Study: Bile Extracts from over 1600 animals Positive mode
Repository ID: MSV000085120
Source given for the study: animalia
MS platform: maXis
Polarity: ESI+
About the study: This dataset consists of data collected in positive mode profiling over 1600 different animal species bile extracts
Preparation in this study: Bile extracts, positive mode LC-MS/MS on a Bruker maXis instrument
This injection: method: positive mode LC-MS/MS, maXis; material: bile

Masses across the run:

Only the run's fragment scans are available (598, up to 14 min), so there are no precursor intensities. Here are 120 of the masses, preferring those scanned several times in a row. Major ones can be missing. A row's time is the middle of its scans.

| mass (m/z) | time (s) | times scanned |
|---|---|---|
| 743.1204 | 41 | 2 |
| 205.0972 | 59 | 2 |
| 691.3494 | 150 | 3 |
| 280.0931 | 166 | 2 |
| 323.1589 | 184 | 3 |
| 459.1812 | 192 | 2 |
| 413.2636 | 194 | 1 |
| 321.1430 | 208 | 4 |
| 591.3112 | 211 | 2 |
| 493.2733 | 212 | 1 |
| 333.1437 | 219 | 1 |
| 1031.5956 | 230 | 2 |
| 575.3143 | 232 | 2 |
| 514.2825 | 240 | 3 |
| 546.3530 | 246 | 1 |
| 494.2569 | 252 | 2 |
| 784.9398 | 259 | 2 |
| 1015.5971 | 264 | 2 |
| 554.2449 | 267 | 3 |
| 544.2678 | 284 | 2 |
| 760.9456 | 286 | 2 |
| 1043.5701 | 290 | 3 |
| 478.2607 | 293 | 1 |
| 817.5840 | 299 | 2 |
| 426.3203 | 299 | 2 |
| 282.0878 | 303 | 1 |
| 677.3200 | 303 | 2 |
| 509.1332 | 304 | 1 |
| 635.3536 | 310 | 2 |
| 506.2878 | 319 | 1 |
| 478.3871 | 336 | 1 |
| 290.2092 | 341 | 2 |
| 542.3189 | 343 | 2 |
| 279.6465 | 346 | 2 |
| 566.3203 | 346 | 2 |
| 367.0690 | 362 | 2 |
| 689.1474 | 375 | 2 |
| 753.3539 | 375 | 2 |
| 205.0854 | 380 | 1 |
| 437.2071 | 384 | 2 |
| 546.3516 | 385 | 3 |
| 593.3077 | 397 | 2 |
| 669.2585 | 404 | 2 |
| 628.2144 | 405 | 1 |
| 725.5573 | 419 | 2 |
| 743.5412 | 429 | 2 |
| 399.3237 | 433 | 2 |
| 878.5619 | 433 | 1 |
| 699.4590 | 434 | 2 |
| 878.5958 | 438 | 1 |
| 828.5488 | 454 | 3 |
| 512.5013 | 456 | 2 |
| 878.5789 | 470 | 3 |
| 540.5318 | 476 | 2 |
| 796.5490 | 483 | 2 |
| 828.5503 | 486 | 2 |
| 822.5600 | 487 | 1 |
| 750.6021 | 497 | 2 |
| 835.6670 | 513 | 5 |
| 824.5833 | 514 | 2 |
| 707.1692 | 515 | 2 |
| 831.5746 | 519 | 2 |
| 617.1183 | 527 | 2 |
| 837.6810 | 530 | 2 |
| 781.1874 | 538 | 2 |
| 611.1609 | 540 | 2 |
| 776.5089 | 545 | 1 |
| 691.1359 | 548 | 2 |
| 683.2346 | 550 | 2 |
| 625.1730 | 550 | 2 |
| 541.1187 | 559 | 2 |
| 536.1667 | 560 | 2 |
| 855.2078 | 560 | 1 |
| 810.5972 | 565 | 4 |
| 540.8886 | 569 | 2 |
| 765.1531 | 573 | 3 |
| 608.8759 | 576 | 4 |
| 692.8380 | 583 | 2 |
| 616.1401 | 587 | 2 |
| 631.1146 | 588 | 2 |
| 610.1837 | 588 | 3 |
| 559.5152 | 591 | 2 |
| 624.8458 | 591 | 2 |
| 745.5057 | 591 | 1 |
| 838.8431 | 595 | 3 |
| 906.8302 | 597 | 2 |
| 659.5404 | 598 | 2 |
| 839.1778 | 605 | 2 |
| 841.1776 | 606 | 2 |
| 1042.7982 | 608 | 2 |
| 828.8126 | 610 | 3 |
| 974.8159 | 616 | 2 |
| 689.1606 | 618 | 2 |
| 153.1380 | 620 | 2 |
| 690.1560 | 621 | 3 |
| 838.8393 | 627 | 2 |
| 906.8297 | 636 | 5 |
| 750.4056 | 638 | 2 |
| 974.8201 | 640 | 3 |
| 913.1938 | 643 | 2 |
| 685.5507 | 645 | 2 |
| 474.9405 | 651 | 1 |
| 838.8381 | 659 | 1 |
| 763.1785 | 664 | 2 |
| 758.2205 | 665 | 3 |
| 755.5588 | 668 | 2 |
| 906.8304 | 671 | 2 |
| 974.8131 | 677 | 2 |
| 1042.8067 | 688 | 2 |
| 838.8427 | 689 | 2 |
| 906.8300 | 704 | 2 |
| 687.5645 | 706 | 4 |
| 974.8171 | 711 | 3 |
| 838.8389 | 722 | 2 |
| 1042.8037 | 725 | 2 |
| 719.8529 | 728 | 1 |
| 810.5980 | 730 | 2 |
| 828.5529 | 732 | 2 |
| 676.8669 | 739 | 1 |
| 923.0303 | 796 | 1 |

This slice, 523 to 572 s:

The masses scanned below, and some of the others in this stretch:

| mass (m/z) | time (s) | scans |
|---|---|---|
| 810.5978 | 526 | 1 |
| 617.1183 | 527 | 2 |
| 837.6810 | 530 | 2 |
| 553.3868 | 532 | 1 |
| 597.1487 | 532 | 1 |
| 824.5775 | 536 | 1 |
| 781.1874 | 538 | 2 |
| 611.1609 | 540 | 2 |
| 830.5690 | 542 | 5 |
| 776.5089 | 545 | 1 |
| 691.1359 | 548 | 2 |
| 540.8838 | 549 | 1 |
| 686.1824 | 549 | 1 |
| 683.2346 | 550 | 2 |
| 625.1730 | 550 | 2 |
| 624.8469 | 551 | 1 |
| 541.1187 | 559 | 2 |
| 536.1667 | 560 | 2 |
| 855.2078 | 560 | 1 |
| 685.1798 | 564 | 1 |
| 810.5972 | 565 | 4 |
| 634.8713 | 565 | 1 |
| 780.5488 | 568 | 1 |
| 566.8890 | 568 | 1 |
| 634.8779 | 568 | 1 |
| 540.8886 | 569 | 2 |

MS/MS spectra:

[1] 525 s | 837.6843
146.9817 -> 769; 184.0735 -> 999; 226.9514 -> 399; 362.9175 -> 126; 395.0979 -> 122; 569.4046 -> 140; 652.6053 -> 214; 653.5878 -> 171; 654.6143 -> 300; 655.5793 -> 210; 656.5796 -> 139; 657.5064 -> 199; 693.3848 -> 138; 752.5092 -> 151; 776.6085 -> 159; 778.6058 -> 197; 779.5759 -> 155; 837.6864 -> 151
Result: Tentative composition C47H95N2NaO6P+. This scan alone may not settle the call. (p = 0.77).
Fragment ions: 146.9817 C2H5NaO4P+; 569.4046 C29H59N2NaO5P+; 778.6058 C44H86NNaO6P+ (C3H9N lost); 837.6864 C47H95N2NaO6P+ (precursor)

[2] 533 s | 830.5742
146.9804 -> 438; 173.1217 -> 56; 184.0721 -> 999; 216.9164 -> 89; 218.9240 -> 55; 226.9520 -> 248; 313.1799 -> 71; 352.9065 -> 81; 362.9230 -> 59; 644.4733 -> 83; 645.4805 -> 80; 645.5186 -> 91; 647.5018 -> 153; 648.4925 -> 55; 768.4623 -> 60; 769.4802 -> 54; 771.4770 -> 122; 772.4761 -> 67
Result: Tentative composition C46H82NNaO8P+. (p = 0.82). Likely class: Glycerophospholipids. This scan alone may not settle the call.
Fragment ions: 146.9804 C2H5NaO4P+

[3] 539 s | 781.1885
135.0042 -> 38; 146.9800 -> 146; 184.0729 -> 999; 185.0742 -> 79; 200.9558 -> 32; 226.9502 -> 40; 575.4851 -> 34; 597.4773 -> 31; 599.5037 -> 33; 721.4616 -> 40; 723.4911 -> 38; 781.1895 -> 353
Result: Likely siloxane background ion. This scan alone may not settle the call. (p = 0.93)

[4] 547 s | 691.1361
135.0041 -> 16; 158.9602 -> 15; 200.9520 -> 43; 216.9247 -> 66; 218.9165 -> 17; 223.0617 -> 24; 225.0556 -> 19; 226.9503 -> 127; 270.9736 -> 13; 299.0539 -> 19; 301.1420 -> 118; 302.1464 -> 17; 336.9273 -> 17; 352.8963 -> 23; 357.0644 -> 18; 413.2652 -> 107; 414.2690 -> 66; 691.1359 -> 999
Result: Likely inorganic or metal-containing ion. This scan alone may not settle the call. (p = 0.75)

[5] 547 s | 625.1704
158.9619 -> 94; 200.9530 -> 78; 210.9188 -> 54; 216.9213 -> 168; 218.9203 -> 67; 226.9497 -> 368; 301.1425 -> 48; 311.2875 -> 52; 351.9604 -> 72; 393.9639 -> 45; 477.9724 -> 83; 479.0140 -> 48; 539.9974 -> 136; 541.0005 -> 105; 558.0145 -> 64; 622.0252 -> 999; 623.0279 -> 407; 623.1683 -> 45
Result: Tentative composition C28H33O16+. The call may need more than this one scan. Some main peaks are unassigned, so the spectrum may be mixed.

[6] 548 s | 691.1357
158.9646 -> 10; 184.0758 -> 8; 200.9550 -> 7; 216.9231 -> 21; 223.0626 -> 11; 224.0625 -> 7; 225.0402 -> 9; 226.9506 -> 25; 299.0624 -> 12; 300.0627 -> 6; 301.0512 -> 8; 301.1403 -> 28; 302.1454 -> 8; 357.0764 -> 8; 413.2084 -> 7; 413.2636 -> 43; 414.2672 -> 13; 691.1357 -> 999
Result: Likely inorganic or metal-containing ion. This scan alone may not settle the call. (p = 0.77)

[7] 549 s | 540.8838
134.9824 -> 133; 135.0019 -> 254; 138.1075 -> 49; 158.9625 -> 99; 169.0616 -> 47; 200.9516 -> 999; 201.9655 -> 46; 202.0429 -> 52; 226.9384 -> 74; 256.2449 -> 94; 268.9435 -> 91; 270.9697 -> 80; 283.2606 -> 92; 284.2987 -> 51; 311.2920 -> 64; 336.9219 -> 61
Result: Likely inorganic or metal-containing ion. This scan alone may not settle the call. (p = 0.73)

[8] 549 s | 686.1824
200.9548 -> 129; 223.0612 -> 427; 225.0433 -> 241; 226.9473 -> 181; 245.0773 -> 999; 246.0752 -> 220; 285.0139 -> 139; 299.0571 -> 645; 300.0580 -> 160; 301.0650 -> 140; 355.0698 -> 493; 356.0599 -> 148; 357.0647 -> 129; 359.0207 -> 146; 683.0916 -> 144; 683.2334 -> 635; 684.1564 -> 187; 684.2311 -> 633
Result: Likely siloxane background ion. This scan alone may not settle the call. (p = 0.93)

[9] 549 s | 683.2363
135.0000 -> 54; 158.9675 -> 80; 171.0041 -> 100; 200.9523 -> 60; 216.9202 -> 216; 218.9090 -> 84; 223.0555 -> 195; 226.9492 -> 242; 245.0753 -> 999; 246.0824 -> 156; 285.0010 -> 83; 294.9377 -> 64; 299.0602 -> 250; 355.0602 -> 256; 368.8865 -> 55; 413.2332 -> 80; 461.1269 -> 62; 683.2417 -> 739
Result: Likely siloxane background ion. This scan alone may not settle the call. (p = 0.93)

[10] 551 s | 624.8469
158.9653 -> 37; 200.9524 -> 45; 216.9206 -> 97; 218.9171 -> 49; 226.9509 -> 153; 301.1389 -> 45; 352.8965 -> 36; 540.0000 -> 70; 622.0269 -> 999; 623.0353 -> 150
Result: Likely inorganic or metal-containing ion. This scan alone may not settle the call. (p = 0.75)

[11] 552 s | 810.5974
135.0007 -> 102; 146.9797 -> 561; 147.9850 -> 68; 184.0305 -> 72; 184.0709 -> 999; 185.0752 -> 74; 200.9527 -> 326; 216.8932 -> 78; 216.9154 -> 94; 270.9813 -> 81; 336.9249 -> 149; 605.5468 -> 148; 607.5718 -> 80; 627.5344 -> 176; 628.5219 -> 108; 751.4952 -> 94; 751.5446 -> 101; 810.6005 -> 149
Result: Likely the lipid PC 38:4 (C46H84NO8P, [M+H]+). (p = 0.76).
Fragment ions: 627.5344 C41H71O4+; 810.6005 C46H85NO8P+ (precursor)

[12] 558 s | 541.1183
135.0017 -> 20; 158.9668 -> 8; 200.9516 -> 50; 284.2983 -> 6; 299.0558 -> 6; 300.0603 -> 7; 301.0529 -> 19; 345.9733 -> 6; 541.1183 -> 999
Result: Likely siloxane background ion. This scan alone may not settle the call. (p = 0.93)

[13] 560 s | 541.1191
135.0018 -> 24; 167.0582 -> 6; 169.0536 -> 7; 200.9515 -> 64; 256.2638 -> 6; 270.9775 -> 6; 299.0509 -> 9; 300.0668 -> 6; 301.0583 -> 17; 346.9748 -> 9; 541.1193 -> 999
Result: Likely siloxane background ion. This scan alone may not settle the call. (p = 0.93)

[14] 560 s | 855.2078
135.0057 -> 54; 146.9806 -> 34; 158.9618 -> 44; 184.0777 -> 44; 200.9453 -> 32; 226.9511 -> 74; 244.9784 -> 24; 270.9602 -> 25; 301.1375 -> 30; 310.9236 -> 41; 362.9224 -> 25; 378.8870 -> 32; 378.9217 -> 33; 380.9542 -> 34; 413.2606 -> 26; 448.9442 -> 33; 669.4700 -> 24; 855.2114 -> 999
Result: Tentative composition C42H40NaO18+. This scan alone may not settle the call.

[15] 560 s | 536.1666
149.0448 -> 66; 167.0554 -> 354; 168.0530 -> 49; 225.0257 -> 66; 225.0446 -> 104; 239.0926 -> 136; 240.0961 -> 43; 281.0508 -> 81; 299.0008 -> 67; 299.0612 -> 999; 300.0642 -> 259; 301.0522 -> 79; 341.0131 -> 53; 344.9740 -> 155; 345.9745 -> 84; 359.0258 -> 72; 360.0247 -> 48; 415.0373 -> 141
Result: Likely siloxane background ion. (p = 0.95)

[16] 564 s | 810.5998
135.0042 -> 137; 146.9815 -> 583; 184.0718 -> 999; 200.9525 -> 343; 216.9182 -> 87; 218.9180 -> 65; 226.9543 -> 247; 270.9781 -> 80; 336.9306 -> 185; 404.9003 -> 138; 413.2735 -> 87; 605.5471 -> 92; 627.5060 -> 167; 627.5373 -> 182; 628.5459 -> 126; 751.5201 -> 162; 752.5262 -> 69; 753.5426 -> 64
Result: Likely the lipid PC 38:4 (C46H84NO8P, [M+H]+).

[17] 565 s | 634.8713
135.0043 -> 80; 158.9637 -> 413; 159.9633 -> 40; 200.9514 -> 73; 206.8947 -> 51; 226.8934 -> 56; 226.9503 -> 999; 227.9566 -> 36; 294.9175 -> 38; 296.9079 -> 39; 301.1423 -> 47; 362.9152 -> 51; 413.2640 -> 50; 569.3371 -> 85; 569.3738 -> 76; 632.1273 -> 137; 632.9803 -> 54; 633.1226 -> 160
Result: Likely salt cluster ion. This scan alone may not settle the call. (p = 0.78)

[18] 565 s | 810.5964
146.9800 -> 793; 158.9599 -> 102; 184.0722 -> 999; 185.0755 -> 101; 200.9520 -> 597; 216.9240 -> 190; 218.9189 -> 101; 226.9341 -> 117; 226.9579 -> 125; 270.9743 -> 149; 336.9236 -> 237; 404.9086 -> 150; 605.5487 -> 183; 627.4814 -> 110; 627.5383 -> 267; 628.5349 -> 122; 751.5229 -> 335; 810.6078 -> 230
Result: Likely the lipid PC 38:4 (C46H84NO8P, [M+H]+).

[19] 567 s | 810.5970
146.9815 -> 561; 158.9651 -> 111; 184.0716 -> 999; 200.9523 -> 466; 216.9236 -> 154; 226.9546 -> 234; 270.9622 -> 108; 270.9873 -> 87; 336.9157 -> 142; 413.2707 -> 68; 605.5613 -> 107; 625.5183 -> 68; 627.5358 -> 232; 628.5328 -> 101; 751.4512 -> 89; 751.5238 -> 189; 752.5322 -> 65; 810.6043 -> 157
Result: Likely the lipid PC 38:4 (C46H84NO8P, [M+H]+).

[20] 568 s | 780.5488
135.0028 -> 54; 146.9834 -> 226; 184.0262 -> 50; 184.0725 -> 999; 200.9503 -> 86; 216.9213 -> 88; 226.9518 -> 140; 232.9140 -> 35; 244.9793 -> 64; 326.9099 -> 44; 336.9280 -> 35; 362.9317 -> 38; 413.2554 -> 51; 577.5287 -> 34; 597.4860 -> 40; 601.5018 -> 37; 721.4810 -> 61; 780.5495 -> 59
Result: C44H79NO8P+; most likely C44H78NO8P as [M+H]+. No structure assigned. (p = 0.83). Likely class: Glycerophospholipids.
Fragment ions: 146.9834 C4H4O4P+; 184.0725 C5H15NO4P+; 721.4810 C41H70O8P+ (C3H9N lost); 780.5495 C44H79NO8P+ (precursor)

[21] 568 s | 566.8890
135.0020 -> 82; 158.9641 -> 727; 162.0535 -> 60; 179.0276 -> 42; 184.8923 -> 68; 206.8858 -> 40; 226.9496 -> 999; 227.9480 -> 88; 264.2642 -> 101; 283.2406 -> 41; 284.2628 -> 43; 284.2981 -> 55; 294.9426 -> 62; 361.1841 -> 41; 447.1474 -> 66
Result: Likely salt cluster ion. (p = 0.53)

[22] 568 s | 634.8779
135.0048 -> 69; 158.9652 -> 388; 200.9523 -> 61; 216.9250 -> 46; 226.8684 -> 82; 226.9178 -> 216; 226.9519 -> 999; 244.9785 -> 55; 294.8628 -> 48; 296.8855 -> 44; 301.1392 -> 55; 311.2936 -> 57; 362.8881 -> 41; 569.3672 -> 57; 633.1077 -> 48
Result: Likely salt cluster ion. (p = 0.80)

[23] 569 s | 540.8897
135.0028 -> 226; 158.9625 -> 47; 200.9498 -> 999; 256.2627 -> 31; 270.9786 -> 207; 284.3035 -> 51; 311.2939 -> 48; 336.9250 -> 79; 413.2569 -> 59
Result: Likely inorganic or metal-containing ion. (p = 0.80)

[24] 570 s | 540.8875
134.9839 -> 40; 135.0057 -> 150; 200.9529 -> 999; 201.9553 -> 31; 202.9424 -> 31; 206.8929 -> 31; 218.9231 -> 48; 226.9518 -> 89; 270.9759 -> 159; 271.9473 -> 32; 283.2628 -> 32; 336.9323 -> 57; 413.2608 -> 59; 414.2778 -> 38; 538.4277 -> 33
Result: Likely inorganic or metal-containing ion. (p = 0.80)

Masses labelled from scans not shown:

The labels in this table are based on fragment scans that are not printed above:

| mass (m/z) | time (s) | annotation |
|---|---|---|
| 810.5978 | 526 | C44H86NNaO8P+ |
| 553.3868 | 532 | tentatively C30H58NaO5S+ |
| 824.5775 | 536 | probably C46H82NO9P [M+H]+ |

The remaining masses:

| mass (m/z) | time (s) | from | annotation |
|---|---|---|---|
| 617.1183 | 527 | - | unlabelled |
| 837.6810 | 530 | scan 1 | tentatively C47H95N2NaO6P+ |
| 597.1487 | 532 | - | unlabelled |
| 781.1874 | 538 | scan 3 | probably a siloxane background ion |
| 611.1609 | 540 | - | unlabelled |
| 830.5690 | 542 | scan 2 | tentatively C46H82NNaO8P+ |
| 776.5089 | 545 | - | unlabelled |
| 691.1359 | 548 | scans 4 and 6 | probably an inorganic or metal-containing ion |
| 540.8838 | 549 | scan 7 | probably an inorganic or metal-containing ion |
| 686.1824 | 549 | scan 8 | probably a siloxane background ion |
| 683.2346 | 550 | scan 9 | probably a siloxane background ion |
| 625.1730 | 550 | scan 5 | tentatively C28H33O16+ (the spectrum may be mixed) |
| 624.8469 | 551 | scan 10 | probably an inorganic or metal-containing ion |
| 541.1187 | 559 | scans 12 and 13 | probably a siloxane background ion |
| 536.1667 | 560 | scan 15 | probably a siloxane background ion |
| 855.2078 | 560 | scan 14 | tentatively C42H40NaO18+ |
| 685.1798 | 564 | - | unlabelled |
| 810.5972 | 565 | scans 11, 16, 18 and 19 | likely PC 38:4, C46H84NO8P [M+H]+ |
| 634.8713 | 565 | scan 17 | probably a salt cluster ion |
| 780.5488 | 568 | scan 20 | probably C44H78NO8P [M+H]+ |
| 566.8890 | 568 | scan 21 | probably a salt cluster ion |
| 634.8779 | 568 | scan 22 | probably a salt cluster ion |
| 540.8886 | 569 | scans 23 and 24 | probably an inorganic or metal-containing ion |